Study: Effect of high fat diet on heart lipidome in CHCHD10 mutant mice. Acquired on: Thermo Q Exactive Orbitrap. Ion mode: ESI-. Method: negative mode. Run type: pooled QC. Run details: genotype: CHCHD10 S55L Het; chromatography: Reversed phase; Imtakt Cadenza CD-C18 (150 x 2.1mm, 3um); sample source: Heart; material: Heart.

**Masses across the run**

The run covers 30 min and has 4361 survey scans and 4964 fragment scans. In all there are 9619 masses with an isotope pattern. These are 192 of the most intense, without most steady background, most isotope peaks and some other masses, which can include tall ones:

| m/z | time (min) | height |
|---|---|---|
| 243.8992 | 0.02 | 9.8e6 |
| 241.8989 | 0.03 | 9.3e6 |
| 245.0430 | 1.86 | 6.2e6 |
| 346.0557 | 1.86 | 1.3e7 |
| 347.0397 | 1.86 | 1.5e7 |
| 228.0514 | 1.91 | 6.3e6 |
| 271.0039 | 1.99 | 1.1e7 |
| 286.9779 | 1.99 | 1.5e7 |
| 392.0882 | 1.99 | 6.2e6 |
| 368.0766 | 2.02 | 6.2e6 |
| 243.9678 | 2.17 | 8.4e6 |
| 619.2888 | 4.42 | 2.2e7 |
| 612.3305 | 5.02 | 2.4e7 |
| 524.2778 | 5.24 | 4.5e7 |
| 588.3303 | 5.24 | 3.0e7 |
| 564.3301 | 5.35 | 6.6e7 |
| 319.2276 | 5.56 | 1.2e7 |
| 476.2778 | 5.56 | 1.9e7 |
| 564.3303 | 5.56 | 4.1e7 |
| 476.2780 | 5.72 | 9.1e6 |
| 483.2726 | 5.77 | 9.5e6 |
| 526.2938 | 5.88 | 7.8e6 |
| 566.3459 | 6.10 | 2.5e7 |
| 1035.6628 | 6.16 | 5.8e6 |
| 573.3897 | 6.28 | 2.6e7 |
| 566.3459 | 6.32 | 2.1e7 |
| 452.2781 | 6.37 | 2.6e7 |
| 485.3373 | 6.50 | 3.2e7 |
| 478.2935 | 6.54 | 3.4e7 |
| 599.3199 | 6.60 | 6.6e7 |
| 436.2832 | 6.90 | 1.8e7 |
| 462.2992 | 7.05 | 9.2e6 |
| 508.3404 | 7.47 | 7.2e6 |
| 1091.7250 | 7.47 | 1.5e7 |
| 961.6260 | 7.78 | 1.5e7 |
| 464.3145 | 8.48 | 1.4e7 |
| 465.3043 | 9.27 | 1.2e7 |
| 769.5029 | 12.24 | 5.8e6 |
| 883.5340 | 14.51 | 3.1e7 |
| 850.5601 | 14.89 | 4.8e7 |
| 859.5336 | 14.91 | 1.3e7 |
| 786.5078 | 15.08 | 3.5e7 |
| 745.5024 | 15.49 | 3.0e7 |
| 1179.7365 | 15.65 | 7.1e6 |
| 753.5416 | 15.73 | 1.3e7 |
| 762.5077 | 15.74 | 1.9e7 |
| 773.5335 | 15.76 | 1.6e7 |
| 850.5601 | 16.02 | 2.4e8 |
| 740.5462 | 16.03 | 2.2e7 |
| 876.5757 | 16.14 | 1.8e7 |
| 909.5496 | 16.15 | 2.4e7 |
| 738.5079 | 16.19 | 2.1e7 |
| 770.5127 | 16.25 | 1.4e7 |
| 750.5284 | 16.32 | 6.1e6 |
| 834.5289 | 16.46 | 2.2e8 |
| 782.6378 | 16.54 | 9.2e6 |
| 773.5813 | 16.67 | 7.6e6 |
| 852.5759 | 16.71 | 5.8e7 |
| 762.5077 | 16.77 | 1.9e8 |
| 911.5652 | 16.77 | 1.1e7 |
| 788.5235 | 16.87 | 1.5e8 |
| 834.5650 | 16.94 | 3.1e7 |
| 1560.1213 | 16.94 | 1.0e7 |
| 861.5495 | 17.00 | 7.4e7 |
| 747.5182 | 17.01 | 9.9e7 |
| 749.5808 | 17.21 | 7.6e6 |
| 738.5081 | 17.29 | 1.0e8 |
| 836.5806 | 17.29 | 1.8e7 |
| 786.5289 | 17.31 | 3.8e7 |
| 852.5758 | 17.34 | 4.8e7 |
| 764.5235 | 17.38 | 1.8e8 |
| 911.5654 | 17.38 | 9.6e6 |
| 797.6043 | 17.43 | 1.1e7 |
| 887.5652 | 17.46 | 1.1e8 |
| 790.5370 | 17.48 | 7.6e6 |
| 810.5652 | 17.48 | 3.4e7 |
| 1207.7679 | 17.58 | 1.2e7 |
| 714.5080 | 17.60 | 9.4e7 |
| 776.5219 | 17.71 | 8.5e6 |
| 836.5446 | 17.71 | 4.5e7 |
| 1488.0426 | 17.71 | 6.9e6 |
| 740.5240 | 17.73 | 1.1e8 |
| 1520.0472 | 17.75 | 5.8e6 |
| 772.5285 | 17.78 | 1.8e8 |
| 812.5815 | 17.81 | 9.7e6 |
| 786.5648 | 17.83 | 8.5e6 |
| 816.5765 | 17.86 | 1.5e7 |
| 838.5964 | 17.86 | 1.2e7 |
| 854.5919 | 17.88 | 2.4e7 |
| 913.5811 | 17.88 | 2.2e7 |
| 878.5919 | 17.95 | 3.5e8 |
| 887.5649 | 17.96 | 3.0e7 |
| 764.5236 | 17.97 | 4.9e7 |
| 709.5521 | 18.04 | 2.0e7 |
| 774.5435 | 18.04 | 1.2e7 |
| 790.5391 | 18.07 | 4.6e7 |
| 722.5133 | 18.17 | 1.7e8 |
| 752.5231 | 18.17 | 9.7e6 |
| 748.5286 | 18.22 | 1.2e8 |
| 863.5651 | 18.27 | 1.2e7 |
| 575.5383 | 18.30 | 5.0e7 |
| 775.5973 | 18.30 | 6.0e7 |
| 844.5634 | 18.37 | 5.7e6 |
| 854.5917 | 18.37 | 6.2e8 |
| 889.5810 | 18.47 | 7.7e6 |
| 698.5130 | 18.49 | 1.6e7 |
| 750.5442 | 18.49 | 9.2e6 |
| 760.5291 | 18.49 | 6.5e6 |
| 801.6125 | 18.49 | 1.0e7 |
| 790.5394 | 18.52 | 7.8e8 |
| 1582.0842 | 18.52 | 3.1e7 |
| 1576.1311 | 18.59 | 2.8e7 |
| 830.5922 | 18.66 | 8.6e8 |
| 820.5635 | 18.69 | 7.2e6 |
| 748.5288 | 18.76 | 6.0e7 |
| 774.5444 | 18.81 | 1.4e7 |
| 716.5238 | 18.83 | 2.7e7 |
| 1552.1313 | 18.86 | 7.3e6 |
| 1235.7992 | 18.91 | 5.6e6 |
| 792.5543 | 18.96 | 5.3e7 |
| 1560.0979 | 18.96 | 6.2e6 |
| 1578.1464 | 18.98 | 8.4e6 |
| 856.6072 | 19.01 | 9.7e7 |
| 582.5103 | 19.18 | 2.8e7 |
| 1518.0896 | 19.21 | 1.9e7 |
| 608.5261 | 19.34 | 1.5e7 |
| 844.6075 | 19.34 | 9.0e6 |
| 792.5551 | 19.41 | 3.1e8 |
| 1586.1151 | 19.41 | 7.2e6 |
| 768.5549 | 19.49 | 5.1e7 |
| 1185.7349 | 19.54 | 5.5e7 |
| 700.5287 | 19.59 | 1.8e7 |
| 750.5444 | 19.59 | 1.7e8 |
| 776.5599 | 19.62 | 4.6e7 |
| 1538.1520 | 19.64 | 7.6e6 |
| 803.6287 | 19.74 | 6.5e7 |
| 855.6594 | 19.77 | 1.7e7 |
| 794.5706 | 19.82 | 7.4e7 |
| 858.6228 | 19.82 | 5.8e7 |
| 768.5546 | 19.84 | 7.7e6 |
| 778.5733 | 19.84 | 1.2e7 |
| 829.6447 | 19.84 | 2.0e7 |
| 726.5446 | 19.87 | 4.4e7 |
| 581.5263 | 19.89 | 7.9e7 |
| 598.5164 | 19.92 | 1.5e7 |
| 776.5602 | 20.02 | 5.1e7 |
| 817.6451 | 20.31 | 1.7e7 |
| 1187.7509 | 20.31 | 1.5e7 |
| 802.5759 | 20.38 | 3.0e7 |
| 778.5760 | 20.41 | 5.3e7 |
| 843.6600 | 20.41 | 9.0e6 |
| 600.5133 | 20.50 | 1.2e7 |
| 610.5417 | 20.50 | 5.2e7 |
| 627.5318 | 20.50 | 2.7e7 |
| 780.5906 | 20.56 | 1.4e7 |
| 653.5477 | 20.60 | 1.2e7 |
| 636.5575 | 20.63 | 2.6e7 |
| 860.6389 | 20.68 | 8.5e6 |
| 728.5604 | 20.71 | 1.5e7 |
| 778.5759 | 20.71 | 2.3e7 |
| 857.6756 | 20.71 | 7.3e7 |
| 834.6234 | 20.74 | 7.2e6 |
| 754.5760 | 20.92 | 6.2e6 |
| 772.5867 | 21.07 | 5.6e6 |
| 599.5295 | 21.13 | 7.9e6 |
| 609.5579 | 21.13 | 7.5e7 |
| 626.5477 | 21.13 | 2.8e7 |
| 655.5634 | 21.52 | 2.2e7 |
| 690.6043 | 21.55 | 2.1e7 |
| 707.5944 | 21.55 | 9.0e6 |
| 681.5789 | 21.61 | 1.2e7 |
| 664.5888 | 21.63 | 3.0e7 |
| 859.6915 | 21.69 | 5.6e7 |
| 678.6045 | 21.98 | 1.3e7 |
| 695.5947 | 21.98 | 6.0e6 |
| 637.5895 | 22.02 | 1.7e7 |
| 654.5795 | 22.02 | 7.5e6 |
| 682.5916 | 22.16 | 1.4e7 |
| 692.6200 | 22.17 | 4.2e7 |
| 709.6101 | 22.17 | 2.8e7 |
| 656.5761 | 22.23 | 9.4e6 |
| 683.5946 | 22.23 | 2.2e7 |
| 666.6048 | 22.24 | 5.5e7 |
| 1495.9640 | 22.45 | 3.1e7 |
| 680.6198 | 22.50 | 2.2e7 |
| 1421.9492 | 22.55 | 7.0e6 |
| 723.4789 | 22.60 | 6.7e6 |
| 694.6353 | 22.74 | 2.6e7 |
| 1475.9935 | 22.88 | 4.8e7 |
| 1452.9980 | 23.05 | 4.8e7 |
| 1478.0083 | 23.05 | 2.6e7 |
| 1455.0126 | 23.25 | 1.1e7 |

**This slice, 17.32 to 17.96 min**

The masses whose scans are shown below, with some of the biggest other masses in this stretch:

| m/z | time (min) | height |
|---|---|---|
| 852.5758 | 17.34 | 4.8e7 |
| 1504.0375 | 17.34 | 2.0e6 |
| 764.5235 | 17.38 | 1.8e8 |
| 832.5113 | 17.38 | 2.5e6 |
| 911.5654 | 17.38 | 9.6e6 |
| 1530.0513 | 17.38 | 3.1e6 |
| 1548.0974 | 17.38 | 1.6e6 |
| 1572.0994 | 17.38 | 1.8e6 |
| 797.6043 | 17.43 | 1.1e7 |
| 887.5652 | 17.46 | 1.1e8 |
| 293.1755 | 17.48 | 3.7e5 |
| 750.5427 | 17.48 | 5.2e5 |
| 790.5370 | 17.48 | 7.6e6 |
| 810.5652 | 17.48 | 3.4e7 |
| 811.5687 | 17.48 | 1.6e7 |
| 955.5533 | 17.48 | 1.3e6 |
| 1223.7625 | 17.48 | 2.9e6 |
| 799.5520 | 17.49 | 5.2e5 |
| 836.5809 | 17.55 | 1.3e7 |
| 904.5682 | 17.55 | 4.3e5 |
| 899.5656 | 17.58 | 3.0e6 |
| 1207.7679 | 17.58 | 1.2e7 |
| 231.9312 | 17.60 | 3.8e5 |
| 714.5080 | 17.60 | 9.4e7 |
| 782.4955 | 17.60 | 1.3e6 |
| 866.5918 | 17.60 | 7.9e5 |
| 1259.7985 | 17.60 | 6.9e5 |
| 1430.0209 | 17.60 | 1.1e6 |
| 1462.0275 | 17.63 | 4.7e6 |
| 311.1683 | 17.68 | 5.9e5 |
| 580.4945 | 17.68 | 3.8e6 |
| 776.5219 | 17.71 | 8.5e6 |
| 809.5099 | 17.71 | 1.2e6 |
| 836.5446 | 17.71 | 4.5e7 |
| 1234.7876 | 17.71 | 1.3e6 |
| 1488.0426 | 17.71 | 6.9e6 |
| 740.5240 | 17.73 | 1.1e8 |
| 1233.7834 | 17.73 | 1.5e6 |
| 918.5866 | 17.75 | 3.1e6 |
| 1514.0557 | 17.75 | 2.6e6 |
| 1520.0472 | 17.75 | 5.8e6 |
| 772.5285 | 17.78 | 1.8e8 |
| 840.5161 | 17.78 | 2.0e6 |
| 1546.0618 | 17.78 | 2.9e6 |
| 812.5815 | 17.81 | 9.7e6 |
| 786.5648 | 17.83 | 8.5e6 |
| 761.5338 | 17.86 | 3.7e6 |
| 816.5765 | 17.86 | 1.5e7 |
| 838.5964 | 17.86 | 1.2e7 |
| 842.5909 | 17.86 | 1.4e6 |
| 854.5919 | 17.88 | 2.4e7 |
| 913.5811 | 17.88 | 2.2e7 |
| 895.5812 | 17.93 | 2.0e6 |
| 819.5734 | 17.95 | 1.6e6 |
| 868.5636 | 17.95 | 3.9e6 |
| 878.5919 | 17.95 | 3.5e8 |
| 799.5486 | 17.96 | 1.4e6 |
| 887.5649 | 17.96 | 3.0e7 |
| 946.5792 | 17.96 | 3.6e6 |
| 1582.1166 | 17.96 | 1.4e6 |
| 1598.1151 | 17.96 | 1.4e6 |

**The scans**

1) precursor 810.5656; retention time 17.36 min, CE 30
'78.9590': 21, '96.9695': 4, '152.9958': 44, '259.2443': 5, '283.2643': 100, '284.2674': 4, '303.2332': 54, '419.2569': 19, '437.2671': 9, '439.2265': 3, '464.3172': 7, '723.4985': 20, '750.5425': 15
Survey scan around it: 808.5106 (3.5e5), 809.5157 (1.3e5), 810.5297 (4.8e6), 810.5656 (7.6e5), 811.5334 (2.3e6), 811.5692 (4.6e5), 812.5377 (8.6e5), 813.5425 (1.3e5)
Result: C45H81NO9P-; most likely C44H80NO7P as [M+HCOO]-. No structure assigned. Confidence 0.90. Class: Glycerophospholipids. A better scan would help confirm this. The spectrum may be mixed.
Annotated peaks:
- 750.5425 C43H77NO7P- (loss of C2H4O2)
- 723.4985 C41H72O8P- (loss of C4H9NO)
- 437.2671 C21H42O7P-
- 419.2569 C21H40O6P-
- 303.2332 C20H31O2-
- 283.2643 C18H35O2-
- 152.9958 C3H6O5P-
- 78.9590 O3P-

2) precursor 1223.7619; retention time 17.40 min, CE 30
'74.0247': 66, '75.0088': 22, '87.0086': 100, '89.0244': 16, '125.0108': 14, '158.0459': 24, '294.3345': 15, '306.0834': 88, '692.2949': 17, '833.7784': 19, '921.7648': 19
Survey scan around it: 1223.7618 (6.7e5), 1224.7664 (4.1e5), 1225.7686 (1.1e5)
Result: Formula: undetermined. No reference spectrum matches.

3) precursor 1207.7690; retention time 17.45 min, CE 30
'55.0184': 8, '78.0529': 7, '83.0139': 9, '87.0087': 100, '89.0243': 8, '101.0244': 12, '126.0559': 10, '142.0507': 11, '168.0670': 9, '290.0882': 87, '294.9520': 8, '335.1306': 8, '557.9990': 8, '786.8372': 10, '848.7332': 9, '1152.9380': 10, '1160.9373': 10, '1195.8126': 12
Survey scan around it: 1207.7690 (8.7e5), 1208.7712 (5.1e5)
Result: C61H111N2O21-; most likely C61H112N2O21 as [M-H]-. No structure assigned. Confidence 0.90. Class: Sphingolipids.
Annotated peaks:
- 848.7332 C52H98NO7-
- 335.1306 C9H23N2O11-
- 290.0882 C11H16NO8-
- 168.0670 C8H10NO3-
- 142.0507 C6H8NO3-
- 126.0559 C6H8NO2-
- 101.0244 C4H5O3-
- 89.0243 C3H5O3-
- 87.0087 C3H3O3-
- 83.0139 C4H3O2-
- 55.0184 C3H3O-
Chance of each structure for C61H112N2O21 [M-H]-:
- 0.17 GM3 d20:0/18:1, CCCCCCC=CCCCCCCCCCC(=O)NC(COC1OC(CO)C(OC2OC(CO)C(O)C(OC3(C(=O)O)CC(O)C(NC(C)=O)C(C(O)C(O)CO)O3)C2O)C(O)C1O)C(O)CCCCCCCCCCCCCCCCC
- 0.09 GM3 d18:1/20:0, CCCCCCCCCCCCCC=CC(O)C(COC1OC(CO)C(OC2OC(CO)C(O)C(OC3(C(=O)O)CC(O)C(NC(C)=O)C(C(O)C(O)CO)O3)C2O)C(O)C1O)NC(=O)CCCCCCCCCCCCCCCCCCC
- 0.74 not listed

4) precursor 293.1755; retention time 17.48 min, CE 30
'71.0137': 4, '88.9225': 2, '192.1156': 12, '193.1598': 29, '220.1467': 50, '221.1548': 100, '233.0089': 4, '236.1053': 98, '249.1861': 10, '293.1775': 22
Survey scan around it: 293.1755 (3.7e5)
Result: [M-H]- of C17H26O4; probably CC(C)(C)C1=CC(O)(CCC(=O)O)C=C(C(C)(C)C)C1=O or a near isomer. Confidence 0.82. Class: Prenol lipids.
Annotated peaks:
- 293.1775 C17H25O4- (precursor)
- 249.1861 C16H25O2- (loss of CO2)
- 236.1053 C13H16O4-•
- 221.1548 C14H21O2- (loss of C3H4O2)
- 220.1467 C14H20O2-•
- 193.1598 C13H21O-
- 192.1156 C12H16O2-•
Chance of each structure for C17H26O4 [M-H]-:
- 0.44 CC(C)(C)C1=CC(O)(CCC(=O)O)C=C(C(C)(C)C)C1=O
- 0.56 not listed

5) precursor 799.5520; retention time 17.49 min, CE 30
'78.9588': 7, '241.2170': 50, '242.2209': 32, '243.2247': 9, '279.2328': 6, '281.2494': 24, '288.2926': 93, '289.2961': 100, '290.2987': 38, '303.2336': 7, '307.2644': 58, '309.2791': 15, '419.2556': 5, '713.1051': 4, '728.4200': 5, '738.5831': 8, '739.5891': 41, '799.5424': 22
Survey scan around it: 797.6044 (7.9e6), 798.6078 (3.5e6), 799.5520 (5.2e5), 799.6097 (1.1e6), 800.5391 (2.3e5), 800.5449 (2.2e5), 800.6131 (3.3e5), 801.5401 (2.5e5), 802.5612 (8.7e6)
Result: Tentative composition C44H80O10P-. The spectrum may be mixed.

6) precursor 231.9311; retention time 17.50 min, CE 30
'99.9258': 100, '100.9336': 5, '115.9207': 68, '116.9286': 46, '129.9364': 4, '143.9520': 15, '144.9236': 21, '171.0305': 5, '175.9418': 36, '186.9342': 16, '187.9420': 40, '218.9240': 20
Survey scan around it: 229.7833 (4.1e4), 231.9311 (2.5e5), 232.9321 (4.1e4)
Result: Reads as inorganic or metal-containing ion. Confidence 0.80.

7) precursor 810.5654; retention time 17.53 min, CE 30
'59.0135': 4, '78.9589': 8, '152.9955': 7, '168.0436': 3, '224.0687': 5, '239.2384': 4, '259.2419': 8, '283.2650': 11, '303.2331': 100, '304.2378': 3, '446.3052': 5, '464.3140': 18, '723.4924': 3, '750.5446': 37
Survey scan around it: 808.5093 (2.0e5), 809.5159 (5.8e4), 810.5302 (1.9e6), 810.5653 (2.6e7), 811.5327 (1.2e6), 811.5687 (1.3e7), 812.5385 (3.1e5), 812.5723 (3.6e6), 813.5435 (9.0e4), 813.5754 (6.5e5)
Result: C45H81NO9P-; most likely C44H80NO7P as [M+HCOO]-. No structure assigned. Confidence 0.98. Class: Glycerophospholipids.
Annotated peaks:
- 750.5446 C43H77NO7P- (loss of C2H4O2)
- 464.3140 C23H47NO6P-
- 446.3052 C23H45NO5P-
- 303.2331 C20H31O2-
- 283.2650 C18H35O2-
- 239.2384 C16H31O-
- 224.0687 C7H15NO5P-
- 152.9955 C3H6O5P-
- 78.9589 O3P-

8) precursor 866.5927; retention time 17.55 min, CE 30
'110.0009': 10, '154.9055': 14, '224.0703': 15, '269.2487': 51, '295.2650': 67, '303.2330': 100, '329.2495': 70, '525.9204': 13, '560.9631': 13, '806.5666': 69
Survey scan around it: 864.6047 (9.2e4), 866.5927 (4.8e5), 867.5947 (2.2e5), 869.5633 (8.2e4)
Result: [M+HCOO]- of PC 39:5, C47H84NO8P (rule-based lipid annotation).
Annotated peaks:
- 329.2495 C22H33O2-
- 303.2330 C20H31O2-
- 295.2650 C19H35O2-
- 269.2487 C17H33O2-
- 224.0703 C7H15NO5P-
- 110.0009 CH5NO3P-

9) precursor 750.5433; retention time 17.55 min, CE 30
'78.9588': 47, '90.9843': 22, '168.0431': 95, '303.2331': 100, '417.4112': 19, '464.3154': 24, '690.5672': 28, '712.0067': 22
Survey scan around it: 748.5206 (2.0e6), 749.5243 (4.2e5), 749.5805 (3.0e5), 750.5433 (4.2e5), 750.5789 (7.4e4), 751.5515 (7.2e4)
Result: [M-H]- of PE O-38:5, C43H78NO7P. Confidence 0.94.
Annotated peaks:
- 464.3154 C23H47NO6P-
- 417.4112 C29H53O-
- 303.2331 C20H31O2-
- 168.0431 C4H11NO4P-
- 78.9588 O3P-

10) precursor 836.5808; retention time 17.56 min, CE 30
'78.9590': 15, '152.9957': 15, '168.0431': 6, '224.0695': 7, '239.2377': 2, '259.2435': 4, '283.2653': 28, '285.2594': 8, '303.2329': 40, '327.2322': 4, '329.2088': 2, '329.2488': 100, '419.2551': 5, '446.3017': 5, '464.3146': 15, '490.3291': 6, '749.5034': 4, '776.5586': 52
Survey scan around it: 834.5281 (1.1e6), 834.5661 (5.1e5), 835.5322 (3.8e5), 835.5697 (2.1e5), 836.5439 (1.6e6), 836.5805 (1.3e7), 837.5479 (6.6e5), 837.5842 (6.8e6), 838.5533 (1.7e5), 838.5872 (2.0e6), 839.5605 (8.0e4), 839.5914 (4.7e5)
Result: A weak lead: PC O-38:6, C46H82NO7P, [M+HCOO]-. Confidence 0.53.
Annotated peaks:
- 776.5586 C45H79NO7P- (loss of C2H4O2)
- 490.3291 C25H49NO6P-
- 464.3146 C23H47NO6P-
- 329.2488 C22H33O2-
- 303.2329 C20H31O2-
- 285.2594 C21H33-
- 224.0695 C7H15NO5P-
- 168.0431 C4H11NO4P-
- 152.9957 C3H6O5P-
- 78.9590 O3P-

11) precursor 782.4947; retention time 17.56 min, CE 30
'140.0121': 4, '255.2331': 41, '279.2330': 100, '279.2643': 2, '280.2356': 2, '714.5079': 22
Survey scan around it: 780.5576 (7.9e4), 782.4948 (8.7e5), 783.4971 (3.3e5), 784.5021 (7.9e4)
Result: [M-H+HCOONa]- of PE 34:2, C39H74NO8P. Another ion of the same compound would help confirm this. Confidence 0.93.
Annotated peaks:
- 714.5079 C39H73NO8P- (loss of CHNaO2)
- 279.2330 C18H31O2-
- 255.2331 C16H31O2-

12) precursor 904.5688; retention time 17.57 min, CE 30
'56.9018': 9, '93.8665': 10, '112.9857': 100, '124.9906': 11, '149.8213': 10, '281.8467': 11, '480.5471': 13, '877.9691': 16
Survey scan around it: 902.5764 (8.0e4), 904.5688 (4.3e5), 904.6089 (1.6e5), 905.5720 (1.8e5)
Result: Elutes with scan 10, and the two masses fit one molecule, C46H82NO7P, as [M+HCOO]- there and [M+HCOO+HCOONa]- here. The ion is then C48H84NNaO11P-.
Annotated peaks:
- 112.9857 C2H2NaO4-

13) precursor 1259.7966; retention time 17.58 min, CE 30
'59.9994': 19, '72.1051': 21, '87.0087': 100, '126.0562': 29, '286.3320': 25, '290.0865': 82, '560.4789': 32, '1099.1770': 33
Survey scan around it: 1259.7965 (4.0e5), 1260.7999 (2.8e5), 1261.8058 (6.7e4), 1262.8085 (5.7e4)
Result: Formula: undetermined. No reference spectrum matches.

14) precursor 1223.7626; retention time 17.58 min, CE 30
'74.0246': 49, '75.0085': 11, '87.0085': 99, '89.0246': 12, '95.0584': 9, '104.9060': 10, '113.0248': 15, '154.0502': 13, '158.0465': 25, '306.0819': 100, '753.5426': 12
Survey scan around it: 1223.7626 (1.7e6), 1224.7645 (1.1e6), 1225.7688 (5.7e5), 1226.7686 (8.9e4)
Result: Formula: undetermined. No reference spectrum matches.

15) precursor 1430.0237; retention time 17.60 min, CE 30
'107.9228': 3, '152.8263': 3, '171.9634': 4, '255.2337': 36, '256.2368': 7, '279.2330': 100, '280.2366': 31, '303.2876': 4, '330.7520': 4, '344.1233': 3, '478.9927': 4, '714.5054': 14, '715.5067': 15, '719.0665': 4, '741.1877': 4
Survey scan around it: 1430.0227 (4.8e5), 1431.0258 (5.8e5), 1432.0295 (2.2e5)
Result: Comes out with scan 11, and the two masses fit one molecule, C39H74NO8P, as [M-H+HCOONa]- there and [2M-H]- here. [2M-H]- of PE 34:2, C39H74NO8P. Another ion of the same compound would help confirm this. Confidence 0.93.
Annotated peaks:
- 279.2330 C18H31O2-
- 255.2337 C16H31O2-

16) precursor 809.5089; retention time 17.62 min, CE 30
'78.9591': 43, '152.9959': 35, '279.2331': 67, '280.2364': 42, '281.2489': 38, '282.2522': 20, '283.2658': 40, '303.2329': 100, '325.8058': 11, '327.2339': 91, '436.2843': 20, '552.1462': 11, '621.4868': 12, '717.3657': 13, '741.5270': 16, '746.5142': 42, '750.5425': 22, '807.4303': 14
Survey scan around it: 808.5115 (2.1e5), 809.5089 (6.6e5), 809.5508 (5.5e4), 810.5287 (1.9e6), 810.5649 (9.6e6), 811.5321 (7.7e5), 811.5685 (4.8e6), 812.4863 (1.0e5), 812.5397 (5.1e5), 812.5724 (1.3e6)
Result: Tentative composition C42H79ClO10P-.
Annotated peaks:
- 436.2843 C25H40O6-•
- 327.2339 C22H31O2-
- 303.2329 C20H31O2-
- 281.2489 C18H33O2-
- 279.2331 C18H31O2-

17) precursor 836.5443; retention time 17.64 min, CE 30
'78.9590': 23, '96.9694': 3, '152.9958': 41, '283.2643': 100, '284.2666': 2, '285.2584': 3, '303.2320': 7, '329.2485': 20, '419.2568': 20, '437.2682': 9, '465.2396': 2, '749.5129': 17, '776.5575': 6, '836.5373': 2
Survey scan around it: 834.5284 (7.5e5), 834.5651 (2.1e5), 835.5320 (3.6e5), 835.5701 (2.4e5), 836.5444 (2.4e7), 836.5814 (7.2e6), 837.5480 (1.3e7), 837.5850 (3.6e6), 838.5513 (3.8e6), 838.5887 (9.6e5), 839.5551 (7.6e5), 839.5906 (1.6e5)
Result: Level 3: PS 18:0_22:5 | C46H80NO10P | [M-H]-.
Annotated peaks:
- 836.5373 C46H79NO10P- (precursor)
- 749.5129 C43H74O8P- (loss of C3H5NO2)
- 437.2682 C21H42O7P-
- 419.2568 C21H40O6P-
- 329.2485 C22H33O2-
- 303.2320 C20H31O2-
- 283.2643 C18H35O2-
- 152.9958 C3H6O5P-
- 78.9590 O3P-

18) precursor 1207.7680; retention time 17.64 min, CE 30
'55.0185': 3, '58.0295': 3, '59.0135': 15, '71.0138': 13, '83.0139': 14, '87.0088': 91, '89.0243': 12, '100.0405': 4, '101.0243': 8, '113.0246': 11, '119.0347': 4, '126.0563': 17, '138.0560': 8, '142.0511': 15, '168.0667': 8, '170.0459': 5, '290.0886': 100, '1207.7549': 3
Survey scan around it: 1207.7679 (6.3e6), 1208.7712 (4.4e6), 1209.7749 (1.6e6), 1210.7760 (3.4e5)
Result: C61H111N2O21-; most likely C61H112N2O21 as [M-H]-. No structure assigned. Confidence 0.93. Class: Sphingolipids.
Annotated peaks:
- 1207.7549 C61H111N2O21- (precursor)
- 290.0886 C11H16NO8-
- 170.0459 C7H8NO4-
- 168.0667 C8H10NO3-
- 142.0511 C6H8NO3-
- 138.0560 C7H8NO2-
- 126.0563 C6H8NO2-
- 113.0246 C5H5O3-
- 101.0243 C4H5O3-
- 89.0243 C3H5O3-
- 87.0088 C3H3O3-
- 83.0139 C4H3O2-
- 71.0138 C3H3O2-
- 59.0135 C2H3O2-
Chance of each structure for C61H112N2O21 [M-H]-:
- 0.17 GM3 d20:0/18:1, CCCCCCC=CCCCCCCCCCC(=O)NC(COC1OC(CO)C(OC2OC(CO)C(O)C(OC3(C(=O)O)CC(O)C(NC(C)=O)C(C(O)C(O)CO)O3)C2O)C(O)C1O)C(O)CCCCCCCCCCCCCCCCC
- 0.09 GM3 d18:1/20:0, CCCCCCCCCCCCCC=CC(O)C(COC1OC(CO)C(OC2OC(CO)C(O)C(OC3(C(=O)O)CC(O)C(NC(C)=O)C(C(O)C(O)CO)O3)C2O)C(O)C1O)NC(=O)CCCCCCCCCCCCCCCCCCC
- 0.74 not listed

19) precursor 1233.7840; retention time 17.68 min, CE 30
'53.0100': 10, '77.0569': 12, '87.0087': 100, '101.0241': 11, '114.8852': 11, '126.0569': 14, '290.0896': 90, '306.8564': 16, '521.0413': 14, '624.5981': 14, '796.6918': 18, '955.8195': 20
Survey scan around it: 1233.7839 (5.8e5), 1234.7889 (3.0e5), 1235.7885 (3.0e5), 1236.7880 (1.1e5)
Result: C63H113N2O21-; most likely C63H114N2O21 as [M-H]-. No structure assigned.

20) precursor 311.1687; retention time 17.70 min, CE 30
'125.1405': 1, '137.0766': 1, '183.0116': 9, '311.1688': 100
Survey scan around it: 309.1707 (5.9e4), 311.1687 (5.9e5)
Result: [M-H]- of C17H28O3S; a weak lead is C11-LAS, CCCCCCC(CCCC)c1ccc(S(=O)(=O)O)cc1 or something close to it. Confidence 0.64.
Annotated peaks:
- 311.1688 C17H27O3S- (precursor)
- 183.0116 C8H7O3S-
Chance of each structure for C17H28O3S [M-H]-:
- 0.35 C11-LAS, CCCCCCC(CCCC)c1ccc(S(=O)(=O)O)cc1
- 0.13 4-undecan-3-ylbenzenesulfonic acid, CCCCCCCCC(CC)c1ccc(S(=O)(=O)O)cc1
- 0.04 4-undecylbenzenesulfonic acid, CCCCCCCCCCCc1ccc(S(=O)(=O)O)cc1
- 0.48 not listed

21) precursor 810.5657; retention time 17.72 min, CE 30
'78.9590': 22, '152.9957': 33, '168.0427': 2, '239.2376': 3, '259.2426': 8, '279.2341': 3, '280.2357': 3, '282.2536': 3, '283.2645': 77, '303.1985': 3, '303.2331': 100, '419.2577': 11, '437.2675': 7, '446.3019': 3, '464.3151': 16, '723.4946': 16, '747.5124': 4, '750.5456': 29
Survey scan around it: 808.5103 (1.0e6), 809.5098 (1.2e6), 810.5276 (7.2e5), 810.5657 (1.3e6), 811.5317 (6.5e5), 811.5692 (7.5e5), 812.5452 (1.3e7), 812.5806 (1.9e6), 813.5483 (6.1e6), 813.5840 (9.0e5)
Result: C45H81NO9P-; most likely C44H80NO7P as [M+HCOO]-. No structure assigned. Confidence 0.91. Class: Glycerophospholipids. A better scan would help confirm this.
Annotated peaks:
- 750.5456 C43H77NO7P- (loss of C2H4O2)
- 723.4946 C41H72O8P- (loss of C4H9NO)
- 464.3151 C23H47NO6P-
- 437.2675 C21H42O7P-
- 419.2577 C21H40O6P-
- 303.2331 C20H31O2-
- 283.2645 C18H35O2-
- 259.2426 C19H31-
- 152.9957 C3H6O5P-
- 78.9590 O3P-

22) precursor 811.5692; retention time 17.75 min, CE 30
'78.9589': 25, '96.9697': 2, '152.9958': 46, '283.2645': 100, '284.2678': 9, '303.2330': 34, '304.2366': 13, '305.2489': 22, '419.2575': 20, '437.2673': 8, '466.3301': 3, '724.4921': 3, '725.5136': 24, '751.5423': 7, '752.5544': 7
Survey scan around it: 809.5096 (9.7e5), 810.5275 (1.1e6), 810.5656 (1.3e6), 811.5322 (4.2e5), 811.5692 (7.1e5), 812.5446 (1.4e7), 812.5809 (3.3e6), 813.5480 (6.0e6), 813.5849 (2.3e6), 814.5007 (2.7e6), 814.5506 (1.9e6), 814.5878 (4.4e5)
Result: Likely the lipid PC O-36:5 (C44H80NO7P, [M+HCOO]-). What was isolated is the M+1 isotope of that ion. Confidence 0.83.

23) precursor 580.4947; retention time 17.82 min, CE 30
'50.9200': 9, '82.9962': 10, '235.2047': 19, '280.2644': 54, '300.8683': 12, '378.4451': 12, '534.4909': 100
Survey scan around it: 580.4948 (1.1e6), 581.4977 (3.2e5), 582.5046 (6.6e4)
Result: Composition C35H66NO5-; not identified further. A better scan would help confirm this. Confidence 0.96.
Annotated peaks:
- 534.4909 C34H64NO3- (loss of CH2O2)
- 280.2644 C18H34NO-

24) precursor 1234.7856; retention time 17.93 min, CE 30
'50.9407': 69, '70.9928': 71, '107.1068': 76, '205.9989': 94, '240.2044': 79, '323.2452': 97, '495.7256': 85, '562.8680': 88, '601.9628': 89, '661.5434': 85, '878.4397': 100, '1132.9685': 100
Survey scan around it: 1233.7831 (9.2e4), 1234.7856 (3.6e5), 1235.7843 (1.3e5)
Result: Tentative composition C63H113N2O21-. What was isolated is the M+1 isotope of that ion.

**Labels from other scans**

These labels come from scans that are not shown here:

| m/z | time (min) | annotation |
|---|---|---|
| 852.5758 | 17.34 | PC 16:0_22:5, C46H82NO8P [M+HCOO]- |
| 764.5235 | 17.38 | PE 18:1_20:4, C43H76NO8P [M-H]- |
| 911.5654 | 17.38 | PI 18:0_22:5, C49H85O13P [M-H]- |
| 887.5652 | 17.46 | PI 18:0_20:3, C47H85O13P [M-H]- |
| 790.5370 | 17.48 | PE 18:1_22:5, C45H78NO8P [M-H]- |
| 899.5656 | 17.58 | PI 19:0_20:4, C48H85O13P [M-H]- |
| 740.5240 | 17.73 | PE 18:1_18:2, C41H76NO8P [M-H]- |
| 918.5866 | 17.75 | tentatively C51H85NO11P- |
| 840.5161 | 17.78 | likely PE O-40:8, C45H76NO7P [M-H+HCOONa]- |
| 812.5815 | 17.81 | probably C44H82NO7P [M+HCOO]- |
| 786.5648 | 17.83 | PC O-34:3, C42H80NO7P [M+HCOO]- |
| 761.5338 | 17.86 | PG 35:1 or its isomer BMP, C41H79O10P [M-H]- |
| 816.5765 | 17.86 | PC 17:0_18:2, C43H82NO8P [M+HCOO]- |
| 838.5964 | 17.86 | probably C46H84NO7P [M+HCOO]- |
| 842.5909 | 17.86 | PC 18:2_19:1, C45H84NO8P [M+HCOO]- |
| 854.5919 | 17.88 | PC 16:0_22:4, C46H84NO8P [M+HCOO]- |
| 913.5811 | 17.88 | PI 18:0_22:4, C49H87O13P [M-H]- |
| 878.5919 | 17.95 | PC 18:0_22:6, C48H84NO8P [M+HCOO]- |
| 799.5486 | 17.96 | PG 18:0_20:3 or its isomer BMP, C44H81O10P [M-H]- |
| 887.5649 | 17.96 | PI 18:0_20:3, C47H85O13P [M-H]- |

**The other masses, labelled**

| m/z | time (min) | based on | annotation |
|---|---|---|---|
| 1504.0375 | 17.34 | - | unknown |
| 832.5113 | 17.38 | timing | probably [M-H+HCOONa]- of the molecule that gives 764.5235 (PE 18:1_20:4) |
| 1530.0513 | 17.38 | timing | probably [2M-H]- of the molecule that gives 764.5235 (PE 18:1_20:4) |
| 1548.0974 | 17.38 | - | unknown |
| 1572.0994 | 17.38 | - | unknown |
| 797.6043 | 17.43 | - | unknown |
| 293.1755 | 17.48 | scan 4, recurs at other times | likely CC(C)(C)C1=CC(O)(CCC(=O)O)C=C(C(C)(C)C)C1=O or an isomer, C17H26O4 [M-H]-, usually a lab contaminant (perhaps background, or a peak's tail) |
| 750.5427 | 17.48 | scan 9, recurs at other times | PE O-38:5, C43H78NO7P [M-H]- (perhaps background, or a peak's tail) |
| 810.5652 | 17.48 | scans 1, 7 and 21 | probably C44H80NO7P [M+HCOO]- (the spectrum may be mixed) |
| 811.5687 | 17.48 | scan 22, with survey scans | probably an isotope peak of 810.5652 |
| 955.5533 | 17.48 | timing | probably [M-H+HCOONa]- of the molecule that gives 887.5652 (PI 18:0_20:3) |
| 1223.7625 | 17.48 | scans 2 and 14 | unknown |
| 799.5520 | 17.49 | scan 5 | tentatively C44H80O10P- (the spectrum may be mixed) |
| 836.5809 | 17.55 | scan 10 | tentatively PC O-38:6, C46H82NO7P [M+HCOO]- |
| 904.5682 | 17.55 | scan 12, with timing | probably [M+HCOO+HCOONa]- of the molecule that gives 836.5809 (tentatively PC O-38:6) |
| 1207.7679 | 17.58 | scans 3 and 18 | probably C61H112N2O21 [M-H]- |
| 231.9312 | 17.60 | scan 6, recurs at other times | probably an inorganic or metal-containing ion (perhaps background, or a peak's tail) |
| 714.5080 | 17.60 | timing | probably [M-H]- of the molecule that gives 782.4955 (likely PE 34:2) |
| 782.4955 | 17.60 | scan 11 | likely PE 34:2, C39H74NO8P [M-H+HCOONa]- |
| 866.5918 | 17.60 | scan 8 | PC 39:5, C47H84NO8P [M+HCOO]- |
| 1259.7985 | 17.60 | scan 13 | unknown |
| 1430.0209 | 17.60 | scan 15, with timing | probably [2M-H]- of the molecule that gives 782.4955 (likely PE 34:2) |
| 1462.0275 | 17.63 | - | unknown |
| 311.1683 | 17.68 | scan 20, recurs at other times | tentatively C11-LAS or an isomer, C17H28O3S [M-H]-, usually a lab contaminant (perhaps background, or a peak's tail) |
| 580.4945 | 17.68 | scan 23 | probably C35H66NO5- |
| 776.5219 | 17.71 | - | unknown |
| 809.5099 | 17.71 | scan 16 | tentatively C42H79ClO10P- |
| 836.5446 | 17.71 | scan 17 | PS 18:0_22:5, C46H80NO10P [M-H]- |
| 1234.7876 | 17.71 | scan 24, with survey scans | probably an isotope peak of 1233.7834 |
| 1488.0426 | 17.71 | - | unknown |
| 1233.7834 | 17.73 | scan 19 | probably C63H114N2O21 [M-H]- |
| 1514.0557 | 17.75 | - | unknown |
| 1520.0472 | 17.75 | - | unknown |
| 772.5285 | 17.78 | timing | probably [M-H]- of the molecule that gives 840.5161 (likely PE O-40:8) |
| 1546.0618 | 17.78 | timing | probably [2M-H]- of the molecule that gives 840.5161 (likely PE O-40:8) |
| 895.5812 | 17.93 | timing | probably [M+NO3]- of the molecule that gives 878.5919 (PC 18:0_22:6) |
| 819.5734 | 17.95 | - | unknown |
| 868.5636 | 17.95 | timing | probably [M+Cl]- of the molecule that gives 878.5919 (PC 18:0_22:6) |
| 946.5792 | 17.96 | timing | probably [M+HCOO+HCOONa]- of the molecule that gives 878.5919 (PC 18:0_22:6) |
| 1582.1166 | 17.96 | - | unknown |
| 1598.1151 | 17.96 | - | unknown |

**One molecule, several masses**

- At 17.38 min, 3 masses probably come from one molecule, PE 18:1_20:4 (C43H76NO8P): 764.5235 [M-H]-, 832.5113 [M-H+HCOONa]- and 1530.0513 [2M-H]-.
- At 17.46 min, 2 masses probably come from one molecule, PI 18:0_20:3 (C47H85O13P): 887.5652 [M-H]- and 955.5533 [M-H+HCOONa]-.
- At 17.55 min, 2 masses probably come from one molecule, tentatively PC O-38:6 (C46H82NO7P): 836.5809 [M+HCOO]- and 904.5682 [M+HCOO+HCOONa]-.
- At 17.60 min, 3 masses probably come from one molecule, likely PE 34:2 (C39H74NO8P): 782.4955 [M-H+HCOONa]-, 714.5080 [M-H]- and 1430.0209 [2M-H]-.
- At 17.78 min, 3 masses probably come from one molecule, likely PE O-40:8 (C45H76NO7P): 840.5161 [M-H+HCOONa]-, 772.5285 [M-H]- and 1546.0618 [2M-H]-.
- At 17.95 min, 4 masses probably come from one molecule, PC 18:0_22:6 (C48H84NO8P): 878.5919 [M+HCOO]-, 868.5636 [M+Cl]-, 895.5812 [M+NO3]- and 946.5792 [M+HCOO+HCOONa]-.